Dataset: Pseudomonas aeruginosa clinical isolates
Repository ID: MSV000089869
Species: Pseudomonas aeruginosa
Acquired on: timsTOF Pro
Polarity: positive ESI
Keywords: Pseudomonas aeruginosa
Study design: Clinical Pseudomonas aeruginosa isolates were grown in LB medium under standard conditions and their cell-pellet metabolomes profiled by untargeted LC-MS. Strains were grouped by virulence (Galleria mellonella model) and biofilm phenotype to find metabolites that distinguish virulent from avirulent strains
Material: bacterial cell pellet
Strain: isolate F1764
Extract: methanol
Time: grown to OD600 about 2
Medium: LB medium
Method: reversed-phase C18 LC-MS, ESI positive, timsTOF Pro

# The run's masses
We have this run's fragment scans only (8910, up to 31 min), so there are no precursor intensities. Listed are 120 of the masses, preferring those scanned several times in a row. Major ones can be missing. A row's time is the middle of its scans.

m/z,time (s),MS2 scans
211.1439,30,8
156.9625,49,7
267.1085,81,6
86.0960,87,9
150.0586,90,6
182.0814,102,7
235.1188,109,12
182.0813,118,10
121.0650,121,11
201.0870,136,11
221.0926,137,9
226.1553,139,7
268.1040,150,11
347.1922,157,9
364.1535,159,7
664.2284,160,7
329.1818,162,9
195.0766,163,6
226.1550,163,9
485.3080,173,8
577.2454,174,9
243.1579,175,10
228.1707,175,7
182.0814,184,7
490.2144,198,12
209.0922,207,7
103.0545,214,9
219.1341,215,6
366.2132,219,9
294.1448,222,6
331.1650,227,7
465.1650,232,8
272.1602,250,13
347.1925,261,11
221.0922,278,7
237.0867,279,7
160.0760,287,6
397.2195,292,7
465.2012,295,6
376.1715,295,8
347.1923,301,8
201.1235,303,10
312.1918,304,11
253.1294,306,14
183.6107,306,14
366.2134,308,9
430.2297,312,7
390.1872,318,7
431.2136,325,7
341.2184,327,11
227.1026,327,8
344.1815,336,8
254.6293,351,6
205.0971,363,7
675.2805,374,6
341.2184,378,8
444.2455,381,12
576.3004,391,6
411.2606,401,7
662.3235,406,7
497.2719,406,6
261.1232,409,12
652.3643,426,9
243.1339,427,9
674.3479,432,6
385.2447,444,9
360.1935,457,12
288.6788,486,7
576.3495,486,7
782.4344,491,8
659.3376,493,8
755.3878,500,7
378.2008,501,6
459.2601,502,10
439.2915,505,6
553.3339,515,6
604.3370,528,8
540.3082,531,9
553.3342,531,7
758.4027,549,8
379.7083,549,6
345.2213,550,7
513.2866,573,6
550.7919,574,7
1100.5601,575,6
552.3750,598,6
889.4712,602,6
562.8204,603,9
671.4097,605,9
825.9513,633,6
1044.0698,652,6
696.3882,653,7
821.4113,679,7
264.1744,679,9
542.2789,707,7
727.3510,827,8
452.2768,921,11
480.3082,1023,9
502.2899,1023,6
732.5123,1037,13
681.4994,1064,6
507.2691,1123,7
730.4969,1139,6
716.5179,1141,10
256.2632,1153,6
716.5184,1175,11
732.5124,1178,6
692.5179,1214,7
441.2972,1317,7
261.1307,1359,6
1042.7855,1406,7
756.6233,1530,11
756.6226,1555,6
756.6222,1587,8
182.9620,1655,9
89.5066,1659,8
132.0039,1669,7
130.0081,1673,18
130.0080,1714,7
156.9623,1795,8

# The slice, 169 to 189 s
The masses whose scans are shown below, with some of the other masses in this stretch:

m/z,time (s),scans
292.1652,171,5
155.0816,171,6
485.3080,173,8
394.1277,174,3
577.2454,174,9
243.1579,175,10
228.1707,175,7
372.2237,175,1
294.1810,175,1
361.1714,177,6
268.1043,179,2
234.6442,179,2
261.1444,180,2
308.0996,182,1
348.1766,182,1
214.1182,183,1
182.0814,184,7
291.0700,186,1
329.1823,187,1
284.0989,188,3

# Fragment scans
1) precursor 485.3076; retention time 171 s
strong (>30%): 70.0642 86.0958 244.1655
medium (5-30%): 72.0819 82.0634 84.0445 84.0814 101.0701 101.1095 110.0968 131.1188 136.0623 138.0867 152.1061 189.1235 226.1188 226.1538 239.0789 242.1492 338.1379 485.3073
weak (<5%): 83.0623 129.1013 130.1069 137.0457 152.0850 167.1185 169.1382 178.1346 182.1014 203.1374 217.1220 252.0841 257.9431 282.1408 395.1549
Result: Ion C22H41N6O6+, likely [M+H]+ of C22H40N6O6; structure open. Estimated probability 0.91. Likely class: Polypeptides.
Structure candidates for C22H40N6O6 [M+H]+, most likely first: CCC(C)C(N)C(=O)NC(CCC(N)=O)C(=O)N1CCCC1C(=O)NC(CCCCN)C(=O)O (in silico): 0.17; CC(C)CC(N)C(=O)NC(CCC(N)=O)C(=O)N1CCCC1C(=O)NC(CCCCN)C(=O)O (in silico): 0.03; other: 0.80
Fragment ions: 485.3073: precursor; 244.1655: C11H22N3O3+; 242.1492: C11H20N3O3+; 226.1188: C10H16N3O3+; 217.1220: C14H17O2+; 189.1235: C8H17N2O3+; 167.1185: C9H15N2O+; 138.0867: C3H12N3O3+; 137.0457: C5H5N4O+; 136.0623: C5H6N5+; 131.1188: C6H15N2O+; 110.0968: C7H12N+; 86.0958: C5H12N+; 84.0814: C5H10N+; 84.0445: C4H6NO+; 70.0642: C4H8N+

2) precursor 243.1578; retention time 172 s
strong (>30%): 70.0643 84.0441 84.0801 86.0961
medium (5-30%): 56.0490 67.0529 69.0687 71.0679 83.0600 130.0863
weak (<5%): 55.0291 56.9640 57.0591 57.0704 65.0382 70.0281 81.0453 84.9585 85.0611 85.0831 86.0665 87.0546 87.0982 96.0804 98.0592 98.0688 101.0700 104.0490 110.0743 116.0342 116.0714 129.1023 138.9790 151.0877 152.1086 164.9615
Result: Low-mass fragments fit 86.0961 C5H12N+, 84.0801 C5H10N+, 83.0600 C4H7N2+, 70.0643 C4H8N+, 56.0490 C3H6N+.

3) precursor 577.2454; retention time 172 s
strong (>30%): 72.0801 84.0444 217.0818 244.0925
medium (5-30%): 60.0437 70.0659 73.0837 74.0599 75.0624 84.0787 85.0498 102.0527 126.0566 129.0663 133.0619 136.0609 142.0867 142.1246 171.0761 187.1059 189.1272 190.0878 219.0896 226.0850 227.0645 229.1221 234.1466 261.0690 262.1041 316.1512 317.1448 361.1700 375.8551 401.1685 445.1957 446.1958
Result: Ion C22H37N6O12+, likely [M+H]+ of C22H36N6O12; structure open. Estimated probability 0.85.
Structure candidates for C22H36N6O12 [M+H]+, most likely first: CC(C)C(NC(=O)C(CC(=O)O)NC(=O)C(N)C(C)O)C(=O)NC(CCC(=O)O)C(=O)NC(CC(N)=O)C(=O)O (in silico): 0.10; other: 0.90
Fragment ions: 446.1958: C15H32N3O12+; 316.1512: C13H22N3O6+; 262.1041: C9H16N3O6+; 244.0925: C9H14N3O5+; 229.1221: C15H17O2+; 217.0818: C8H13N2O5+; 189.1272: C13H17O+; 171.0761: C7H11N2O3+; 142.0867: C7H12NO2+; 129.0663: C5H9N2O2+; 84.0444: C4H6NO+; 74.0599: C3H8NO+; 72.0801: C4H10N+; 70.0659: C4H8N+; 60.0437: C2H6NO+

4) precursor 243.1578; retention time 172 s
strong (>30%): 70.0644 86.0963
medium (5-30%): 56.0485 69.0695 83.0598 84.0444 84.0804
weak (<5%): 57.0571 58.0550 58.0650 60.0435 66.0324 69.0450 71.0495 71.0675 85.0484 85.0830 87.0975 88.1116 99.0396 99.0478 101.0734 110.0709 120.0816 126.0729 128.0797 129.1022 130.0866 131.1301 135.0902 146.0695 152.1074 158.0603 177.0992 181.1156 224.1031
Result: Low-mass fragments fit 86.0963 C5H12N+, 84.0804 C5H10N+, 83.0598 C4H7N2+, 70.0644 C4H8N+, 69.0695 C5H9+.

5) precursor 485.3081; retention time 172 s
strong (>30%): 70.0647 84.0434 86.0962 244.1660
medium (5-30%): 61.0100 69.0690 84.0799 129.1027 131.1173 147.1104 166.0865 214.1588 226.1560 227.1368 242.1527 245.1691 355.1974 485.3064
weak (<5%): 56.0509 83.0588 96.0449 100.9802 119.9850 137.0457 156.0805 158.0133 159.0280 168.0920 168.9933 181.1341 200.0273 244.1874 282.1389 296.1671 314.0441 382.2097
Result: Ion C22H41N6O6+, likely [M+H]+ of C22H40N6O6; structure open. Estimated probability 0.95. Likely class: Polypeptides.
Structure candidates for C22H40N6O6 [M+H]+, most likely first: CCC(C)C(N)C(=O)NC(CCC(N)=O)C(=O)N1CCCC1C(=O)NC(CCCCN)C(=O)O (in silico): 0.17; CC(C)CC(N)C(=O)NC(CCC(N)=O)C(=O)N1CCCC1C(=O)NC(CCCCN)C(=O)O (in silico): 0.03; other: 0.80
Fragment ions: 485.3064: precursor; 355.1974: C16H27N4O5+; 244.1660: C11H22N3O3+; 226.1560: C11H20N3O2+; 214.1588: C15H20N+; 166.0865: C9H12NO2+; 159.0280: C6H7O5+; 137.0457: C5H5N4O+; 131.1173: C6H15N2O+; 129.1027: C6H13N2O+; 86.0962: C5H12N+; 84.0799: C5H10N+; 70.0647: C4H8N+; 69.0690: C5H9+

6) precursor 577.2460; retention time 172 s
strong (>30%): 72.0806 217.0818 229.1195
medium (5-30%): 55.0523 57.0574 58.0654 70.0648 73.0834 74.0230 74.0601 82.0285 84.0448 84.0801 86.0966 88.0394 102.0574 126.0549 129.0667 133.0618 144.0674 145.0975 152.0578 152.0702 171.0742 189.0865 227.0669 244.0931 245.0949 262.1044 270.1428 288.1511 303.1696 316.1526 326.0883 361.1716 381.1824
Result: Ion C22H37N6O12+, likely [M+H]+ of C22H36N6O12; structure open. Estimated probability 0.85.
Structure candidates for C22H36N6O12 [M+H]+, most likely first: CC(C)C(NC(=O)C(CC(=O)O)NC(=O)C(N)C(C)O)C(=O)NC(CCC(=O)O)C(=O)NC(CC(N)=O)C(=O)O (in silico): 0.10; other: 0.90
Fragment ions: 326.0883: C14H16NO8+; 303.1696: C17H23N2O3+; 262.1044: C9H16N3O6+; 244.0931: C9H14N3O5+; 217.0818: C8H13N2O5+; 189.0865: C7H13N2O4+; 171.0742: C5H9N5O2+•; 152.0702: C8H10NO2+; 145.0975: C6H13N2O2+; 133.0618: C4H9N2O3+; 129.0667: C5H9N2O2+; 126.0549: C6H8NO2+; 88.0394: C3H6NO2+; 86.0966: C5H12N+; 84.0801: C5H10N+; 84.0448: C4H6NO+; 82.0285: C4H4NO+; 74.0601: C3H8NO+; 74.0230: C2H4NO2+; 72.0806: C4H10N+; 70.0648: C4H8N+; 58.0654: C3H8N+

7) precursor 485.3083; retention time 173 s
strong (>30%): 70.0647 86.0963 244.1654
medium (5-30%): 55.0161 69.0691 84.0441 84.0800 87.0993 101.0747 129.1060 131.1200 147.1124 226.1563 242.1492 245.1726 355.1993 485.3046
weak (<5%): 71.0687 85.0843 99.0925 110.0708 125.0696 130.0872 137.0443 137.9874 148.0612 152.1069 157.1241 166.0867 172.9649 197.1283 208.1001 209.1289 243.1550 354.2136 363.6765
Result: Ion C22H41N6O6+, likely [M+H]+ of C22H40N6O6; structure open. Estimated probability 0.96. Likely class: Polypeptides.
Structure candidates for C22H40N6O6 [M+H]+, most likely first: CCC(C)C(N)C(=O)NC(CCC(N)=O)C(=O)N1CCCC1C(=O)NC(CCCCN)C(=O)O (in silico): 0.17; CC(C)CC(N)C(=O)NC(CCC(N)=O)C(=O)N1CCCC1C(=O)NC(CCCCN)C(=O)O (in silico): 0.03; other: 0.80
Fragment ions: 485.3046: precursor; 245.1726: C9H21N6O2+; 244.1654: C11H22N3O3+; 242.1492: C11H20N3O3+; 147.1124: C6H15N2O2+; 86.0963: C5H12N+; 84.0800: C5H10N+; 84.0441: C4H6NO+; 70.0647: C4H8N+; 69.0691: C5H9+

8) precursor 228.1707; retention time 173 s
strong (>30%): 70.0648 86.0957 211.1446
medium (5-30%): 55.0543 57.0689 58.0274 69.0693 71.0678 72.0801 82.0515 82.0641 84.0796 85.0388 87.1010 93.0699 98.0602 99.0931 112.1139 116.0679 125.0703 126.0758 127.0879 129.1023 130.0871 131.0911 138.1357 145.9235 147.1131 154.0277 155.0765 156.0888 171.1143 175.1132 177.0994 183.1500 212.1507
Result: Ion C11H22N3O2+, likely [M+H]+ of C11H21N3O2; structure open. Estimated probability 0.76. Likely class: Carboxylic acids and derivatives.
Structure candidates, most likely first: Cyclo(proline-leucine), CC(C)CC1NC(=O)C2CCCN2C1=O as [M+NH4]+: 0.13; CCC(C)C(NC(=O)C1CCCN1)C(N)=O as [M+H]+ (in silico): 0.10; other: 0.77
Fragment ions: 211.1446: C11H19N2O2+ (loss of NH3); 183.1500: C10H19N2O+ (loss of CH3NO); 147.1131: C6H15N2O2+ (loss of C5H7N); 130.0871: C6H12NO2+ (loss of C5H10N2); 129.1023: C6H13N2O+ (loss of C5H9NO); 125.0703: C6H9N2O+; 98.0602: C5H8NO+; 93.0699: C7H9+; 86.0957: C5H12N+; 85.0388: C3H5N2O+; 72.0801: C4H10N+; 70.0648: C4H8N+; 69.0693: C5H9+; 57.0689: C4H9+; 55.0543: C4H7+

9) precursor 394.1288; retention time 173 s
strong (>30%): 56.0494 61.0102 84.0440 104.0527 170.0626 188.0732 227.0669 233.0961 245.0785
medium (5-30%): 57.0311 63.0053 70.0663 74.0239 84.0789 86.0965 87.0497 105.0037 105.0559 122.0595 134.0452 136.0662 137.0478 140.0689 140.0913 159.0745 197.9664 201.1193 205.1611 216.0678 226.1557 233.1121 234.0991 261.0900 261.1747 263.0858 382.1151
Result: Ion C14H24N3O8S+, likely [M+H]+ of C14H23N3O8S; structure open. Estimated probability 0.96.
Structure candidates for C14H23N3O8S [M+H]+, most likely first: Met-Glu-Asp, CSCCC(N)C(=O)NC(CCC(=O)O)C(=O)NC(CC(=O)O)C(=O)O: 0.47; other: 0.53
Fragment ions: 263.0858: C13H15N2O2S+; 261.0900: C10H17N2O4S+; 245.0785: C12H11N3O3+•; 233.0961: C9H17N2O3S+; 227.0669: C9H11N2O5+; 226.1557: C11H20N3O2+; 216.0678: C9H14NO3S+; 188.0732: C8H14NO2S+; 170.0626: C8H12NOS+; 137.0478: C7H7NO2+•; 134.0452: C4H8NO4+; 122.0595: C7H8NO+; 104.0527: C4H10NS+; 86.0965: C5H12N+; 84.0440: C4H6NO+; 74.0239: C2H4NO2+; 61.0102: C2H5S+; 56.0494: C3H6N+

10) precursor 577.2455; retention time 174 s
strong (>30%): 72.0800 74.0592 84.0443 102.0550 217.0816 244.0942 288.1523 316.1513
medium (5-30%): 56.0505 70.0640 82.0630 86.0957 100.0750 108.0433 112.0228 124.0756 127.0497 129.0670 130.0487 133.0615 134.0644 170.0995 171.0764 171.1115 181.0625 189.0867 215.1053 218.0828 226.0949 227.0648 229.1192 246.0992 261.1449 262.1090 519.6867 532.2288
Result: Ion C22H37N6O12+, likely [M+H]+ of C22H36N6O12; structure open. Estimated probability 0.85.
Structure candidates for C22H36N6O12 [M+H]+, most likely first: CC(C)C(NC(=O)C(CC(=O)O)NC(=O)C(N)C(C)O)C(=O)NC(CCC(=O)O)C(=O)NC(CC(N)=O)C(=O)O (in silico): 0.10; other: 0.90
Fragment ions: 316.1513: C13H22N3O6+; 288.1523: C7H22N5O7+; 217.0816: C8H13N2O5+; 189.0867: C7H13N2O4+; 181.0625: C11H7N3+•; 171.0764: C7H11N2O3+; 133.0615: C4H9N2O3+; 127.0497: C5H7N2O2+; 124.0756: C7H10NO+; 108.0433: C4H4N4+•; 102.0550: C4H8NO2+; 100.0750: C5H10NO+; 86.0957: C5H12N+; 84.0443: C4H6NO+; 74.0592: C3H8NO+; 72.0800: C4H10N+

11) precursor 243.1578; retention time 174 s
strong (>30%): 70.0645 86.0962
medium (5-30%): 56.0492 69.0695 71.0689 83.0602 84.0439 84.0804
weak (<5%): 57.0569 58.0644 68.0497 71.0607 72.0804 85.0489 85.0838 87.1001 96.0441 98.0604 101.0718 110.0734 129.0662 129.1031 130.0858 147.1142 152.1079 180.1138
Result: Low-mass fragments fit 86.0962 C5H12N+, 84.0804 C5H10N+, 83.0602 C4H7N2+, 70.0645 C4H8N+, 69.0695 C5H9+, 56.0492 C3H6N+.

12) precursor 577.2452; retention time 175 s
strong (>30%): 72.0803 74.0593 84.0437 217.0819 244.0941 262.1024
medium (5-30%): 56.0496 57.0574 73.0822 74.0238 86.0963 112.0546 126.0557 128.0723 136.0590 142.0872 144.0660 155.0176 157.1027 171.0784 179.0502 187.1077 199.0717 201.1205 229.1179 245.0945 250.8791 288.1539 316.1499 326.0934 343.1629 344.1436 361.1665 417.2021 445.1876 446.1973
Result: Ion C22H37N6O12+, likely [M+H]+ of C22H36N6O12; structure open. Estimated probability 0.83.
Structure candidates for C22H36N6O12 [M+H]+, most likely first: CC(C)C(NC(=O)C(CC(=O)O)NC(=O)C(N)C(C)O)C(=O)NC(CCC(=O)O)C(=O)NC(CC(N)=O)C(=O)O (in silico): 0.10; other: 0.90
Fragment ions: 446.1973: C15H32N3O12+; 445.1876: C13H29N6O11+; 326.0934: C8H16N5O9+; 316.1499: C13H22N3O6+; 229.1179: C10H17N2O4+; 217.0819: C8H13N2O5+; 187.1077: C8H15N2O3+; 179.0502: C13H7O+; 171.0784: C10H9N3+•; 144.0660: C6H10NO3+; 142.0872: C7H12NO2+; 126.0557: C6H8NO2+; 86.0963: C5H12N+; 84.0437: C4H6NO+; 74.0593: C3H8NO+; 74.0238: C2H4NO2+; 72.0803: C4H10N+; 56.0496: C3H6N+

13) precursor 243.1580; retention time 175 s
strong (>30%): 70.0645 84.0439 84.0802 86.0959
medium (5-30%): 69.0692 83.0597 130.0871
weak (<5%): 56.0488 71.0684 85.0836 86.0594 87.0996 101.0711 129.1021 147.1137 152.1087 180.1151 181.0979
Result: Low-mass fragments fit 86.0959 C5H12N+, 84.0802 C5H10N+, 83.0597 C4H7N2+, 70.0645 C4H8N+, 69.0692 C5H9+.

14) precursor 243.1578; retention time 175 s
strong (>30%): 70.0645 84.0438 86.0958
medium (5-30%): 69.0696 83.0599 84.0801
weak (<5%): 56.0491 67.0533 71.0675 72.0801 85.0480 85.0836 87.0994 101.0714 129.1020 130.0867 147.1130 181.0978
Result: Low-mass fragments fit 86.0958 C5H12N+, 84.0801 C5H10N+, 83.0599 C4H7N2+, 70.0645 C4H8N+, 69.0696 C5H9+.

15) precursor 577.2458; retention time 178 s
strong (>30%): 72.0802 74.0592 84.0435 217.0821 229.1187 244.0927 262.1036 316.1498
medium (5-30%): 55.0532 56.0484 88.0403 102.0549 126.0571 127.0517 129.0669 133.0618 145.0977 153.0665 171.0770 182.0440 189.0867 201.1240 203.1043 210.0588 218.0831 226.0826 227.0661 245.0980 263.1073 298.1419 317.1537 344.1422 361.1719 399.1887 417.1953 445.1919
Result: Ion C22H37N6O12+, likely [M+H]+ of C22H36N6O12; structure open. Estimated probability 0.88.
Structure candidates for C22H36N6O12 [M+H]+, most likely first: CC(C)C(NC(=O)C(CC(=O)O)NC(=O)C(N)C(C)O)C(=O)NC(CCC(=O)O)C(=O)NC(CC(N)=O)C(=O)O (in silico): 0.10; other: 0.90
Fragment ions: 445.1919: C18H29N4O9+; 344.1422: C9H22N5O9+; 316.1498: C13H22N3O6+; 262.1036: C9H16N3O6+; 244.0927: C9H14N3O5+; 227.0661: C9H11N2O5+; 226.0826: C9H12N3O4+; 203.1043: C9H11N6+; 201.1240: C9H17N2O3+; 189.0867: C7H13N2O4+; 182.0440: C8H8NO4+; 171.0770: C7H11N2O3+; 153.0665: C7H9N2O2+; 145.0977: C6H13N2O2+; 133.0618: C4H9N2O3+; 129.0669: C5H9N2O2+; 102.0549: C4H8NO2+; 88.0403: C3H6NO2+; 74.0592: C3H8NO+; 72.0802: C4H10N+

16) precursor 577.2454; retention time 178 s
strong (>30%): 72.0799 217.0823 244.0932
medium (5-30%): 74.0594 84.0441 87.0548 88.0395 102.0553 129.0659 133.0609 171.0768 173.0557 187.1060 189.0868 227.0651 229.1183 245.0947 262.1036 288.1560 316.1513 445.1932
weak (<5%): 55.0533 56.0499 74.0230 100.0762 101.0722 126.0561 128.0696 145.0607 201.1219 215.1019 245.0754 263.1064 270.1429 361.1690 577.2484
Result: Ion C22H37N6O12+, likely [M+H]+ of C22H36N6O12; structure open. Estimated probability 0.89.
Structure candidates for C22H36N6O12 [M+H]+, most likely first: CC(C)C(NC(=O)C(CC(=O)O)NC(=O)C(N)C(C)O)C(=O)NC(CCC(=O)O)C(=O)NC(CC(N)=O)C(=O)O (in silico): 0.10; other: 0.90
Fragment ions: 577.2484: precursor; 445.1932: C18H29N4O9+; 316.1513: C13H22N3O6+; 288.1560: C12H22N3O5+; 262.1036: C9H16N3O6+; 244.0932: C9H14N3O5+; 229.1183: C10H17N2O4+; 189.0868: C7H13N2O4+; 173.0557: C6H9N2O4+; 171.0768: C7H11N2O3+; 133.0609: C4H9N2O3+; 129.0659: C5H9N2O2+; 102.0553: C4H8NO2+; 88.0395: C3H6NO2+; 87.0548: C3H7N2O+; 84.0441: C4H6NO+; 74.0594: C3H8NO+; 74.0230: C2H4NO2+; 72.0799: C4H10N+; 56.0499: C3H6N+; 55.0533: C4H7+

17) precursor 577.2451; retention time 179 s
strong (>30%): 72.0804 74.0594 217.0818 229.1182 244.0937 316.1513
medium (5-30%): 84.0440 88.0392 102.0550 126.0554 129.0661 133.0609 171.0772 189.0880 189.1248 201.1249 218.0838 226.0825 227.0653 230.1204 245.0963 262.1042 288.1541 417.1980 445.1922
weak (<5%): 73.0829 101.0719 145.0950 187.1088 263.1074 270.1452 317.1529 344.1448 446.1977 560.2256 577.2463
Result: Ion C22H37N6O12+, likely [M+H]+ of C22H36N6O12; structure open. Estimated probability 0.89.
Structure candidates for C22H36N6O12 [M+H]+, most likely first: CC(C)C(NC(=O)C(CC(=O)O)NC(=O)C(N)C(C)O)C(=O)NC(CCC(=O)O)C(=O)NC(CC(N)=O)C(=O)O (in silico): 0.10; other: 0.90
Fragment ions: 577.2463: precursor; 445.1922: C18H29N4O9+; 316.1513: C13H22N3O6+; 270.1452: C12H20N3O4+; 262.1042: C9H16N3O6+; 244.0937: C9H14N3O5+; 229.1182: C10H17N2O4+; 226.0825: C9H12N3O4+; 217.0818: C8H13N2O5+; 187.1088: C8H15N2O3+; 171.0772: C7H11N2O3+; 133.0609: C4H9N2O3+; 129.0661: C5H9N2O2+; 126.0554: C6H8NO2+; 102.0550: C4H8NO2+; 88.0392: C3H6NO2+; 84.0440: C4H6NO+; 74.0594: C3H8NO+; 72.0804: C4H10N+

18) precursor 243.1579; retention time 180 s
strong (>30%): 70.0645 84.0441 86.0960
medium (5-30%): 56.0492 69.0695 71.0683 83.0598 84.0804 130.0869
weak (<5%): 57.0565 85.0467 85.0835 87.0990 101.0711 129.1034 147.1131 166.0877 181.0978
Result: Low-mass fragments fit 86.0960 C5H12N+, 84.0804 C5H10N+, 83.0598 C4H7N2+, 70.0645 C4H8N+, 69.0695 C5H9+, 56.0492 C3H6N+.

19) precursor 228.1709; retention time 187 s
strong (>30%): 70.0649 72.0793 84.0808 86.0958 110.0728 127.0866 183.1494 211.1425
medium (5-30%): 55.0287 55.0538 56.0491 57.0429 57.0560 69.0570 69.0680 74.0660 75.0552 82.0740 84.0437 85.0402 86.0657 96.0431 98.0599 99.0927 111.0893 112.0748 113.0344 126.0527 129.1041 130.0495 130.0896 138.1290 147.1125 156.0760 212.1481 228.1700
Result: Ion C11H22N3O2+, likely [M+H]+ of C11H21N3O2; structure open. Estimated probability 0.79.
Structure candidates for C11H21N3O2 [M+H]+, most likely first: CC(C)CC1NC(=O)C(CCCN)NC1=O (in silico): 0.10; 3-(4-aminobutyl)-6-propan-2-ylpiperazine-2,5-dione, CC(C)C1NC(=O)C(CCCCN)NC1=O (in silico): 0.04; other: 0.86
Fragment ions: 228.1700: precursor; 183.1494: C10H19N2O+ (loss of CH3NO); 156.0760: C6H10N3O2+ (loss of C5H12); 147.1125: C6H15N2O2+ (loss of C5H7N); 127.0866: C6H11N2O+; 113.0344: C4H5N2O2+; 99.0927: C5H11N2+; 98.0599: C5H8NO+; 86.0958: C5H12N+; 85.0402: C3H5N2O+; 84.0808: C5H10N+; 84.0437: C4H6NO+; 75.0552: C2H7N2O+; 70.0649: C4H8N+; 56.0491: C3H6N+; 55.0538: C4H7+; 55.0287: C2H3N2+

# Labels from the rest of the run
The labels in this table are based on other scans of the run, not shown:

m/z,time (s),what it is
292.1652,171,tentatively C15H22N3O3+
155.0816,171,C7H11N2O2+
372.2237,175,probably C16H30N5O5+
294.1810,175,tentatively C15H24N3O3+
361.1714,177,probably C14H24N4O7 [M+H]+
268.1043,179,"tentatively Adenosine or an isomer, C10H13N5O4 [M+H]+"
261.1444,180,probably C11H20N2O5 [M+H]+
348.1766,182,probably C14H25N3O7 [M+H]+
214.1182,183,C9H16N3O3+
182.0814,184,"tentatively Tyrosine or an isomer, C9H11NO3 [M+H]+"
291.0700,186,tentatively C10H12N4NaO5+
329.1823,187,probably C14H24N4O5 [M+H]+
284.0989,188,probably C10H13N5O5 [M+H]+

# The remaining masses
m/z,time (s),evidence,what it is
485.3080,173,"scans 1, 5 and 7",probably C22H40N6O6 [M+H]+
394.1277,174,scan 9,probably C14H23N3O8S [M+H]+
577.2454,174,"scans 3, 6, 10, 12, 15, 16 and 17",probably C22H36N6O12 [M+H]+
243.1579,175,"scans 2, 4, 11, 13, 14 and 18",not assigned
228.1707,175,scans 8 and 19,probably C11H21N3O2 [M+H]+
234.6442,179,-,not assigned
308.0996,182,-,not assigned